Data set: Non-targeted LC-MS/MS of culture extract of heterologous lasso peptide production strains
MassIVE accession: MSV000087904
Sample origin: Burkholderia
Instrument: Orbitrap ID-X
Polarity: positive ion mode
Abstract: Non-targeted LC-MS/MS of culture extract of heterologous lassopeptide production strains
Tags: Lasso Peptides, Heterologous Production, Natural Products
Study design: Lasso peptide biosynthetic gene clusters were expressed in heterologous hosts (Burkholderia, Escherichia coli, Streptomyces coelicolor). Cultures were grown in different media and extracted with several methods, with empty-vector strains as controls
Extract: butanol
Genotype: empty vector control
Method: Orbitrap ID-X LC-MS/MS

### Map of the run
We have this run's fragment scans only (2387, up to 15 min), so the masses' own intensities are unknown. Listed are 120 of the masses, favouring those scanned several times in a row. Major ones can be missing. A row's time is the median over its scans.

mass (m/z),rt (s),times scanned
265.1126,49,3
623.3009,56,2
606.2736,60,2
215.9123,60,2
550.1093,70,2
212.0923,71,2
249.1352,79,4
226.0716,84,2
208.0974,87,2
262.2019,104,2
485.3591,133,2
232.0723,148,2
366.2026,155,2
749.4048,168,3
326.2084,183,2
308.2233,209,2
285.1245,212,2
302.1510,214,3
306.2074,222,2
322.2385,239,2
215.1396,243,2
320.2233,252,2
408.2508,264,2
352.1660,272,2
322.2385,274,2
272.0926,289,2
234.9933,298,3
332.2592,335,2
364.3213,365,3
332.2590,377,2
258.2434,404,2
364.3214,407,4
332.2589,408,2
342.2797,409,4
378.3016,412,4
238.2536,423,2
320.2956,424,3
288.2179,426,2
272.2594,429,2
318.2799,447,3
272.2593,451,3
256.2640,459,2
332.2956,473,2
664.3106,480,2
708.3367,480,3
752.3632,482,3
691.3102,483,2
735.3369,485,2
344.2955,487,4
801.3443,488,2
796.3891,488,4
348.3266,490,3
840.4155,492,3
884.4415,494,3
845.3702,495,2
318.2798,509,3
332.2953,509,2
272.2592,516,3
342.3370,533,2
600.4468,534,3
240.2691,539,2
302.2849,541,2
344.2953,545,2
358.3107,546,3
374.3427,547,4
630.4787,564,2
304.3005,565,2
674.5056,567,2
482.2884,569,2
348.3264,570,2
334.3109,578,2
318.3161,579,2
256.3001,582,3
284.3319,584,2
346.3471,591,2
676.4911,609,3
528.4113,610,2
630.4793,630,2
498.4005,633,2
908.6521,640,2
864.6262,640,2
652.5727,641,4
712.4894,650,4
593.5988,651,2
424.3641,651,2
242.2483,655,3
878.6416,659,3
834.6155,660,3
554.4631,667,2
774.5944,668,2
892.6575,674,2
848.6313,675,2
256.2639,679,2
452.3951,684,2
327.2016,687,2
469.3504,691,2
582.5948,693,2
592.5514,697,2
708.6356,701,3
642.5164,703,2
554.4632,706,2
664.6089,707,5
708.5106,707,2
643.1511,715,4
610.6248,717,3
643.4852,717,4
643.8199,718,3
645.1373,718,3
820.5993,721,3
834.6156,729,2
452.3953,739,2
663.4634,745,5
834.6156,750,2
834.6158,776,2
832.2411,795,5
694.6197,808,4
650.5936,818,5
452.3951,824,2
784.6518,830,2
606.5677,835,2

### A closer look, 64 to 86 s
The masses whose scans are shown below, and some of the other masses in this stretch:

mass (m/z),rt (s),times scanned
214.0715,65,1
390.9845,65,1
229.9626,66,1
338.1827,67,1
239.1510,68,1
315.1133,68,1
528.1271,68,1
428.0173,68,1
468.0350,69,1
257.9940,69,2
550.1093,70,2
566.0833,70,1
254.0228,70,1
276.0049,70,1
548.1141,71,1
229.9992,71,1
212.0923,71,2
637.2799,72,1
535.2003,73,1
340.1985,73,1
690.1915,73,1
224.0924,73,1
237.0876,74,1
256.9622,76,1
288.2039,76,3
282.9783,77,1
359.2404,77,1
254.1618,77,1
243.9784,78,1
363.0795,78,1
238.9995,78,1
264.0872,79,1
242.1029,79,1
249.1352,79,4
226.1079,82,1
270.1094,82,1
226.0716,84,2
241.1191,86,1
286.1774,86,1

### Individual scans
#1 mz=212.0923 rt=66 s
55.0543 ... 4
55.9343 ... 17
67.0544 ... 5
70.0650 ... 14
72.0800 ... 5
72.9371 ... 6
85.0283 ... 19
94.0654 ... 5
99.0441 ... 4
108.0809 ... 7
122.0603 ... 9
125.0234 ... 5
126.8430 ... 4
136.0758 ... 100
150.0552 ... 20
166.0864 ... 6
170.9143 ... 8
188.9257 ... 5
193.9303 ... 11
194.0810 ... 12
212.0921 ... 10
The ion is C10H14NO4+. (p = 0.99).
Ranked candidates for C10H13NO4 [M+H]+:
- 0.19 O=C1C=CC2(O)OCCN(CCO)C2=C1
- 0.11 2-[bis(2-hydroxyethyl)amino]cyclohexa-2,5-diene-1,4-dione, O=C1C=CC(=O)C(N(CCO)CCO)=C1
- 0.70 something else

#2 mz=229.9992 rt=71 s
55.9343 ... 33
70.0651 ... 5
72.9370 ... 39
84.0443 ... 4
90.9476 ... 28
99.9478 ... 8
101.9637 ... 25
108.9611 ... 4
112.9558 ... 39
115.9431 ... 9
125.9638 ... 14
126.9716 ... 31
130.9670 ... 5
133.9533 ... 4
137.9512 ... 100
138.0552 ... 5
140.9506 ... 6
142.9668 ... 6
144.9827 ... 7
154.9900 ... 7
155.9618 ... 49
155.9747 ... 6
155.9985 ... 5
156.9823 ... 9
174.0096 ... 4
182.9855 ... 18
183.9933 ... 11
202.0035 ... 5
Reads as inorganic or metal-containing ion. (p = 0.65)

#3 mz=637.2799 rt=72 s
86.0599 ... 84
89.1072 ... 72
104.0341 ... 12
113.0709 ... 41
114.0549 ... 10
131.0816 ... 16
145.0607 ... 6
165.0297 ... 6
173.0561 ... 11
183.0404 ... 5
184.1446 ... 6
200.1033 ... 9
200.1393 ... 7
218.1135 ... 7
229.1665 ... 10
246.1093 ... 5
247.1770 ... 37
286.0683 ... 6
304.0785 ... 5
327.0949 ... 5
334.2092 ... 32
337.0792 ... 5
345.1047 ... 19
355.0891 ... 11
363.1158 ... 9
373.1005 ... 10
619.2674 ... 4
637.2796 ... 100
Tentatively Malleobactin A, NCCCCNC(=O)C(CCCN(O)C=O)NC(=O)C(CO)NC(=O)C(NC(=O)C(CCC[N+](=O)[O-])NC=O)C(O)C(=O)O or a related isomer (C23H40N8O13, [M+H]+). (p = 0.52). Likely class: Carboxylic acids and derivatives.
Ranked candidates for C23H40N8O13 [M+H]+:
- 0.37 Malleobactin A, NCCCCNC(=O)C(CCCN(O)C=O)NC(=O)C(CO)NC(=O)C(NC(=O)C(CCC[N+](=O)[O-])NC=O)C(O)C(=O)O
- 0.63 something else

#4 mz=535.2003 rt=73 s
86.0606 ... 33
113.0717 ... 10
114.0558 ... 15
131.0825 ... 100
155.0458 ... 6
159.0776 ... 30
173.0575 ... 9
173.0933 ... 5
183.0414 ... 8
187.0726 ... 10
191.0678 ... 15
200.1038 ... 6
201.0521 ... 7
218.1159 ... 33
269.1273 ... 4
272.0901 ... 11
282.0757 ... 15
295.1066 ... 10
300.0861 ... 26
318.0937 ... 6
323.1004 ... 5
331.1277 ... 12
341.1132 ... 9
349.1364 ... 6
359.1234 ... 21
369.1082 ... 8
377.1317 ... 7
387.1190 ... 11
Ion C19H31N6O12+, likely [M+H]+ of C19H30N6O12; structure open. (p = 0.91).
Ranked candidates for C19H30N6O12 [M+H]+:
- 0.16 O=CNC(CCCN(O)C=O)C(=O)NC(C(=O)NC(CO)C(=O)NC1CCCN(O)C1=O)C(O)C(=O)O (in silico)
- 0.84 something else

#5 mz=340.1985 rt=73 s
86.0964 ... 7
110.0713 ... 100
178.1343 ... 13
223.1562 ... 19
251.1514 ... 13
Tentatively CC(C)CC(NC(=O)C(N)Cc1cnc[nH]1)C(=O)NC(C)C(=O)O or a related isomer (C15H25N5O4, [M+H]+). (p = 0.51). Likely class: Polypeptides.
Ranked candidates for C15H25N5O4 [M+H]+:
- 0.09 CC(C)CC(NC(=O)C(N)Cc1cnc[nH]1)C(=O)NC(C)C(=O)O
- 0.05 CCC(C)C(NC(=O)C(N)Cc1cnc[nH]1)C(=O)NC(C)C(=O)O
- 0.86 something else

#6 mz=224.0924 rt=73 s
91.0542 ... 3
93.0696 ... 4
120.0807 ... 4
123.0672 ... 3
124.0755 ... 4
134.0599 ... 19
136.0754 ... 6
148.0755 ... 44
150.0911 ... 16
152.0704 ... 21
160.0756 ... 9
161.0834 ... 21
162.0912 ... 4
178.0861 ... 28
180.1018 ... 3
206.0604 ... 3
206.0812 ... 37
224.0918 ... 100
Fragments: 206.0812 C11H12NO3+, 178.0861 C10H12NO2+, 152.0704 C8H10NO2+, 150.0911 C9H12NO+, 148.0755 C9H10NO+, 134.0599 C8H8NO+. Ion C11H14NO4+, likely [M+H]+ of C11H13NO4; structure open. (p = 0.78)

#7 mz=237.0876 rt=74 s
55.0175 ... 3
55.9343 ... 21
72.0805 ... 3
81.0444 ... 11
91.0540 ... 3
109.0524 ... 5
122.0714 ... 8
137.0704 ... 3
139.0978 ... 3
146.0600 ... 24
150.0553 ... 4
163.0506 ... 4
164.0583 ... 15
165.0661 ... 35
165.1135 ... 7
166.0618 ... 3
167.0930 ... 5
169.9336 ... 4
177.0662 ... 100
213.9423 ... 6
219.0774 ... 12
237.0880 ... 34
The ion is C11H13N2O4+. (p = 1.00)

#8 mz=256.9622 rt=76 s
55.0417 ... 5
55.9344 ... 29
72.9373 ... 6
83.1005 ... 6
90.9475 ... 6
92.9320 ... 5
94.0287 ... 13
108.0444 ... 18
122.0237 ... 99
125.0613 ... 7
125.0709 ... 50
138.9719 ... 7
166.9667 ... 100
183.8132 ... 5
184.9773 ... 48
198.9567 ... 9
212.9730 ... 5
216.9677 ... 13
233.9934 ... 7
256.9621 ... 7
No confident match or formula.

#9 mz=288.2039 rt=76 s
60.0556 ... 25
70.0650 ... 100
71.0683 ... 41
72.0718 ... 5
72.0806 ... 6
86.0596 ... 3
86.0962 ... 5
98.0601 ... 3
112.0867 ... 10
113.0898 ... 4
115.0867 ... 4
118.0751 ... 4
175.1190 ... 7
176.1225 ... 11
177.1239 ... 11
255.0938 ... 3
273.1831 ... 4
Fragments: 177.1239 C7H17N2O3+, 175.1190 C6H15N4O2+, 112.0867 C5H10N3+, 70.0650 C4H8N+. Ion C12H26N5O3+, likely [M+H]+ of C12H25N5O3; structure open. (p = 0.99) Likely class: Carboxylic acids and derivatives.

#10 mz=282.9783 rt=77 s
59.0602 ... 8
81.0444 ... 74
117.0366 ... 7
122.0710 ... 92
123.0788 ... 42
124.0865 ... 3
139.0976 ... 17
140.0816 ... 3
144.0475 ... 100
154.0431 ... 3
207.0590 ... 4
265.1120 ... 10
Fragments with one fitting formula: 81.0444 C4H5N2+, 59.0602 C2H7N2+.

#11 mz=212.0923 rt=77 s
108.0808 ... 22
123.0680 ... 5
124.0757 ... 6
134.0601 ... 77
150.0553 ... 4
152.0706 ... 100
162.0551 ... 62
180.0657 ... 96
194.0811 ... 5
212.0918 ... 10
Peaks explained: 180.0657 C9H10NO3+, 152.0706 C8H10NO2+. The ion is C10H14NO4+. (p = 1.00)

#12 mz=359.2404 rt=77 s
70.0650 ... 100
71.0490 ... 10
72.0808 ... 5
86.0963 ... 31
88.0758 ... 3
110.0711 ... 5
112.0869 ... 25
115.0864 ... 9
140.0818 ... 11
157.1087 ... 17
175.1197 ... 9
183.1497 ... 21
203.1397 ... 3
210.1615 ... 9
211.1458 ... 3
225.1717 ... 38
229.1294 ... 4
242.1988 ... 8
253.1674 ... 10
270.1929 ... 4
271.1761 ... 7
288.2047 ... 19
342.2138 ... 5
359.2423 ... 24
Ion C15H31N6O4+, likely [M+H]+ of C15H30N6O4; structure open. (p = 0.97). Likely class: Polypeptides.
Ranked candidates for C15H30N6O4 [M+H]+:
- 0.16 Arg-Leu-Ala, CC(C)CC(NC(=O)C(N)CCCN=C(N)N)C(=O)NC(C)C(=O)O
- 0.09 Arg-Ile-Ala, CCC(C)C(NC(=O)C(N)CCCN=C(N)N)C(=O)NC(C)C(=O)O
- 0.75 something else

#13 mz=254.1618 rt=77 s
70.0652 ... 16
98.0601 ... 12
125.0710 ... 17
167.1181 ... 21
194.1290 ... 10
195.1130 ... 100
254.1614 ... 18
Fragment formulas: 195.1130 C10H15N2O2+, 167.1181 C9H15N2O+, 125.0710 C6H9N2O+, 70.0652 C4H8N+. Tentatively Verpacamide A, NC(N)=NCCCC1NC(=O)C2CCCN2C1=O or a related isomer (C11H19N5O2, [M+H]+). (p = 0.60) Likely class: Carboxylic acids and derivatives.

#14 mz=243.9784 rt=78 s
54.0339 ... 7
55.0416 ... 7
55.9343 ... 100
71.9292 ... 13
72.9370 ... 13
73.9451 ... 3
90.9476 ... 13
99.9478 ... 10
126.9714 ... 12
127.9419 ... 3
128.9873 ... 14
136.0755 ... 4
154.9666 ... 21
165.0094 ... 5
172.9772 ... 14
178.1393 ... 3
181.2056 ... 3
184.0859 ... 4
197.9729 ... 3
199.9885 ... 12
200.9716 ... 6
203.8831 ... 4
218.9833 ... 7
Reads as inorganic or metal-containing ion. (p = 0.80)

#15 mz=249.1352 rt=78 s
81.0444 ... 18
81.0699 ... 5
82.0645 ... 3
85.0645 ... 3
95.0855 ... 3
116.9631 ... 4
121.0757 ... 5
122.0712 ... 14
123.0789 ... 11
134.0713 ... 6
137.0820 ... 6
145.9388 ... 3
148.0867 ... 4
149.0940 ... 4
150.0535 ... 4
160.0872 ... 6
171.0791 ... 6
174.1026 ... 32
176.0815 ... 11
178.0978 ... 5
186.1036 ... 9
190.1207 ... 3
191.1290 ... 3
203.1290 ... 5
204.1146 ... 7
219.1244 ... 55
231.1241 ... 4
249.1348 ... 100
Ion formula probably C12H17N4O2+. (p = 0.79)

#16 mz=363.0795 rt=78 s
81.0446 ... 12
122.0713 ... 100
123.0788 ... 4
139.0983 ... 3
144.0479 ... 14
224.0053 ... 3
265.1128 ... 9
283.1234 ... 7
Fragments with one fitting formula: 122.0713 C6H8N3+, 81.0446 C4H5N2+. Formula candidates: C15H16ClN6OS+, score 0.42; C12H19N4O5S2+, score 0.10.

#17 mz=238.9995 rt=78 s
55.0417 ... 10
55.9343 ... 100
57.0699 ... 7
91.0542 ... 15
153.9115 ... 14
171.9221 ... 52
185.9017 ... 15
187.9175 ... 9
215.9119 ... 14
Reads as inorganic or metal-containing ion. (p = 0.65)

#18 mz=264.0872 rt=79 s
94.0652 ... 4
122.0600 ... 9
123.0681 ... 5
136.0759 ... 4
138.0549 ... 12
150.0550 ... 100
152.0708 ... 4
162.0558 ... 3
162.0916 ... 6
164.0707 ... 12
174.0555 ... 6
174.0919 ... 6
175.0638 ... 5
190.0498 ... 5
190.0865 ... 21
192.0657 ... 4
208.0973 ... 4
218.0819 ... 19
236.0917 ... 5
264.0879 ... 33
Ion C13H14NO5+, likely [M+H]+ of C13H13NO5; structure open. (p = 0.74).
Ranked candidates for C13H13NO5 [M+H]+:
- 0.11 CCC1(O)C(=O)OCc2c1cc1n(c2=O)CCC1=O
- 0.89 something else

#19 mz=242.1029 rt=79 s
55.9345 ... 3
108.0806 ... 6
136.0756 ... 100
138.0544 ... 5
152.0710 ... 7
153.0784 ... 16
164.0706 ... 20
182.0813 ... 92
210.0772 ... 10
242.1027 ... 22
Ion C11H16NO5+, likely [M+H]+ of C11H15NO5; structure open. (p = 0.79). Likely class: Pyridines and derivatives.
Ranked candidates for C11H15NO5 [M+H]+:
- 0.05 COC(=O)C(O)C(O)c1cnc(OC)c(C)c1
- 0.05 COC(=O)C(O)Cc1c(CO)cnc(C)c1O (in silico)
- 0.90 something else

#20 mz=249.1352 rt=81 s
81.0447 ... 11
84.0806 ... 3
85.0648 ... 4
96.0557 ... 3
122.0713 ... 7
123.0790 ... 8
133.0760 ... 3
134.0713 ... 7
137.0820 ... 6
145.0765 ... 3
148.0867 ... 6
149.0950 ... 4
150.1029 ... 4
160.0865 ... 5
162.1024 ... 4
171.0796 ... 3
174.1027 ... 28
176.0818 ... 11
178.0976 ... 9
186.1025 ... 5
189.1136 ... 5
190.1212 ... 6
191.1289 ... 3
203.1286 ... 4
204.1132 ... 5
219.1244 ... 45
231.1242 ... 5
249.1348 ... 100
Ion formula probably C12H17N4O2+. (p = 0.79)

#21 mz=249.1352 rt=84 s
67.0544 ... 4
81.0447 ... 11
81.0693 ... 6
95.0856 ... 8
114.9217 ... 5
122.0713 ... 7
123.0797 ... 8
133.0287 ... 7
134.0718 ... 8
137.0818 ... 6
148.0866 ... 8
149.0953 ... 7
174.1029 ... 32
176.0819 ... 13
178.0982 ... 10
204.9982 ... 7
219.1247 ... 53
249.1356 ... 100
Assigned ions: 219.1247 C11H15N4O+, 176.0819 C9H10N3O+, 174.1029 C10H12N3+. Ion formula probably C12H17N4O2+. (p = 0.79)

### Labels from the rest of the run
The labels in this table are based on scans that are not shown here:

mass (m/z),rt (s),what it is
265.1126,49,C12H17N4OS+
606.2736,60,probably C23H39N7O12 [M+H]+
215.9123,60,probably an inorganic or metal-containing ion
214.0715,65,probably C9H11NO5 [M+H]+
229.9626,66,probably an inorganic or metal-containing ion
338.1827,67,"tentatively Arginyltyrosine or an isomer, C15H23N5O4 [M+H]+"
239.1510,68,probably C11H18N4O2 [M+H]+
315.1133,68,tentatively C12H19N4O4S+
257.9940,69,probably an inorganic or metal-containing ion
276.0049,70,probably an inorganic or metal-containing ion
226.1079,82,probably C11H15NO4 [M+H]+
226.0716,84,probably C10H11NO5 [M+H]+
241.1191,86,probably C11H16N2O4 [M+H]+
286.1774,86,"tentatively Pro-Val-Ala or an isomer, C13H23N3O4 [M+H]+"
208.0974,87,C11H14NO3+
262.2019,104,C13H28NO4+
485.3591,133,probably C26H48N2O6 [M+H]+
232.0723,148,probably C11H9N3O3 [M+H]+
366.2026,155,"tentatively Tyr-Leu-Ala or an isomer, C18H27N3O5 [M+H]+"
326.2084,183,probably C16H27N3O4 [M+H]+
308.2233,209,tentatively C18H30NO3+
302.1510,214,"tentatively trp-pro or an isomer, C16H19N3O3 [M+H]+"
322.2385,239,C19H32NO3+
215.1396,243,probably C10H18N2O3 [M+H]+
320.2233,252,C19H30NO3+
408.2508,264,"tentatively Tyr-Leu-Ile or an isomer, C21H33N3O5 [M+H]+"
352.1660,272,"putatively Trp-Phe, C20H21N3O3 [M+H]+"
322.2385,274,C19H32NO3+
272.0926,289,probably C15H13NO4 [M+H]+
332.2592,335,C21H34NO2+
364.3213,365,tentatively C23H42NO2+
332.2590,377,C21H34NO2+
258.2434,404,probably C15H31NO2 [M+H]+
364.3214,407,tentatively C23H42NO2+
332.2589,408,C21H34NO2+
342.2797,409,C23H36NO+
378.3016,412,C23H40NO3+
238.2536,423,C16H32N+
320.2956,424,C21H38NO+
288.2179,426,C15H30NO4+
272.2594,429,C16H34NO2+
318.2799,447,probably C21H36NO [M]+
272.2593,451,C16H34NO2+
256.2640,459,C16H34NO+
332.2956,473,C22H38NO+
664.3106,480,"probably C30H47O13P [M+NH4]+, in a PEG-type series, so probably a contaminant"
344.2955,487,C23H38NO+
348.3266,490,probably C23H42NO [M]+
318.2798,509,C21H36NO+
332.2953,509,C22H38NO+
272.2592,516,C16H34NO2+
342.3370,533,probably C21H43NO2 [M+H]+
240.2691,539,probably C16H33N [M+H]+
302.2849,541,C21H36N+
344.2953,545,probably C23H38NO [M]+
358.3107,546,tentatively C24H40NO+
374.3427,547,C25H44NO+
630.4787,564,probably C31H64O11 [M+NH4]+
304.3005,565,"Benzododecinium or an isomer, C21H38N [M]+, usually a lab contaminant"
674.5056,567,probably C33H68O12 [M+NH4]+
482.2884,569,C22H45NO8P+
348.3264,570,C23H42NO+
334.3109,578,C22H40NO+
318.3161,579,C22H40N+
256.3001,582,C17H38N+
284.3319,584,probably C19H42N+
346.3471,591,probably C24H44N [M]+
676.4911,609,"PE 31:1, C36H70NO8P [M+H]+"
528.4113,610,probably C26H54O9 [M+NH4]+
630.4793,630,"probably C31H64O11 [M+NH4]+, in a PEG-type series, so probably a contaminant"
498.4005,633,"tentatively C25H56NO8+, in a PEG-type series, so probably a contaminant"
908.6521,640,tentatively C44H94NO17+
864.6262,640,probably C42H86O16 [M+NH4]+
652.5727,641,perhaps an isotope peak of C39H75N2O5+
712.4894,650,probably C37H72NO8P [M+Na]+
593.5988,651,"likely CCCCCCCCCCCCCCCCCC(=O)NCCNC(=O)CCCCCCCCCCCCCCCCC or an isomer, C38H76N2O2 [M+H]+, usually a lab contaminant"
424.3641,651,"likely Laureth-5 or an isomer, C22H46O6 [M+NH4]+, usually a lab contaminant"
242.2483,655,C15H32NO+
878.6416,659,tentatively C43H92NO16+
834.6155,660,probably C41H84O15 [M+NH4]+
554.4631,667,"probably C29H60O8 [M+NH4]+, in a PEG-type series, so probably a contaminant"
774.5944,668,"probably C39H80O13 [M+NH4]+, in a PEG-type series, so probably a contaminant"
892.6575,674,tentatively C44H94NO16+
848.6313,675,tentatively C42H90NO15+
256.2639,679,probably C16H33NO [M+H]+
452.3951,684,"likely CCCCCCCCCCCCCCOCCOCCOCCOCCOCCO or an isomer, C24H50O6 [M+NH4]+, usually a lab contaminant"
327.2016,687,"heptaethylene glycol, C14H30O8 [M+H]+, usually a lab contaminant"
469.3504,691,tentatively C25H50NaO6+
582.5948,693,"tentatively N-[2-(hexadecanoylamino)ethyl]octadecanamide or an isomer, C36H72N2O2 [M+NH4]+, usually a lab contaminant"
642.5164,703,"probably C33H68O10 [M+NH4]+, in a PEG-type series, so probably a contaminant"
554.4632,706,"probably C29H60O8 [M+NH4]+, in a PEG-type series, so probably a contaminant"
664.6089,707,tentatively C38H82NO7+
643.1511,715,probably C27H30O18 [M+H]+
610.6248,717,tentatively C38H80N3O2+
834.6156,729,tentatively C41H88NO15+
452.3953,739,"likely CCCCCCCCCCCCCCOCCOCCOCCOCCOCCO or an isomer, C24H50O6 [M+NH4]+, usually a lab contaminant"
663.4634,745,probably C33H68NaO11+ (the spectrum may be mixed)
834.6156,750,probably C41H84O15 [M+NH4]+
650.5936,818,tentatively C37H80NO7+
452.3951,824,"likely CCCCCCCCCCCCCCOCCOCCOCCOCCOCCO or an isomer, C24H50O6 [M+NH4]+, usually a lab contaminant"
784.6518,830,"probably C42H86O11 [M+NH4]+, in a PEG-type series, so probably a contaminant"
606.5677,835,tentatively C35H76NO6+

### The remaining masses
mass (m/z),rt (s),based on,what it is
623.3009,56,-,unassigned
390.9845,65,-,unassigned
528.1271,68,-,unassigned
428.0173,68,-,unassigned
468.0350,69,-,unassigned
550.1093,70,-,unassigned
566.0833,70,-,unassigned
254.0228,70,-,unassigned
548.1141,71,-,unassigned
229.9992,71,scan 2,probably an inorganic or metal-containing ion
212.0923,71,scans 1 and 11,C10H14NO4+
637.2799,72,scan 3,"tentatively Malleobactin A or an isomer, C23H40N8O13 [M+H]+"
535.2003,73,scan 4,probably C19H30N6O12 [M+H]+
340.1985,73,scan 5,"tentatively CC(C)CC(NC(=O)C(N)Cc1cnc[nH]1)C(=O)NC(C)C(=O)O or an isomer, C15H25N5O4 [M+H]+"
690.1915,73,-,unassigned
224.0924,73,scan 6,probably C11H13NO4 [M+H]+
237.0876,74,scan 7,C11H13N2O4+
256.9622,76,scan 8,unassigned
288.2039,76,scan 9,probably C12H25N5O3 [M+H]+
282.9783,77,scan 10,unassigned
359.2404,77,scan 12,probably C15H30N6O4 [M+H]+
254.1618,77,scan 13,"tentatively Verpacamide A or an isomer, C11H19N5O2 [M+H]+"
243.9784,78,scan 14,probably an inorganic or metal-containing ion
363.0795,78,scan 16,unassigned
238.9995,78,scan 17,probably an inorganic or metal-containing ion
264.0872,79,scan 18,probably C13H13NO5 [M+H]+
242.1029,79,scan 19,probably C11H15NO5 [M+H]+
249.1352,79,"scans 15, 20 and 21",tentatively C12H17N4O2+
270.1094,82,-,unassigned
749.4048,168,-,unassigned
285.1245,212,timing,probably [M+H-NH3]+ of the molecule that gives 302.1510 (tentatively trp-pro or an isomer)
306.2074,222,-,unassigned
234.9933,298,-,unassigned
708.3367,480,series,"likely an ethoxylated polymer, one of a series with steps of C2H4O"
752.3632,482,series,"likely an ethoxylated polymer, one of a series with steps of C2H4O"
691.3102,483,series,"likely an ethoxylated polymer, one of a series with steps of C2H4O"
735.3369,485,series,"likely an ethoxylated polymer, one of a series with steps of C2H4O"
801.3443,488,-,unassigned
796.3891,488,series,"likely an ethoxylated polymer, one of a series with steps of C2H4O"
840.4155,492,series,"likely an ethoxylated polymer, one of a series with steps of C2H4O"
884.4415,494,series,"likely an ethoxylated polymer, one of a series with steps of C2H4O"
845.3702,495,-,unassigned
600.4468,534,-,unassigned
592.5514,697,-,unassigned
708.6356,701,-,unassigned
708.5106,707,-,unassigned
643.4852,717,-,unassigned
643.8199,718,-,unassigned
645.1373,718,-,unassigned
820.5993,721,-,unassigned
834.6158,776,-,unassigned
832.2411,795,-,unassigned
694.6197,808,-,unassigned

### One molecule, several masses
- At 214 s, 2 masses probably come from one molecule, tentatively trp-pro or an isomer (C16H19N3O3): 302.1510 [M+H]+ and 285.1245 [M+H-NH3]+.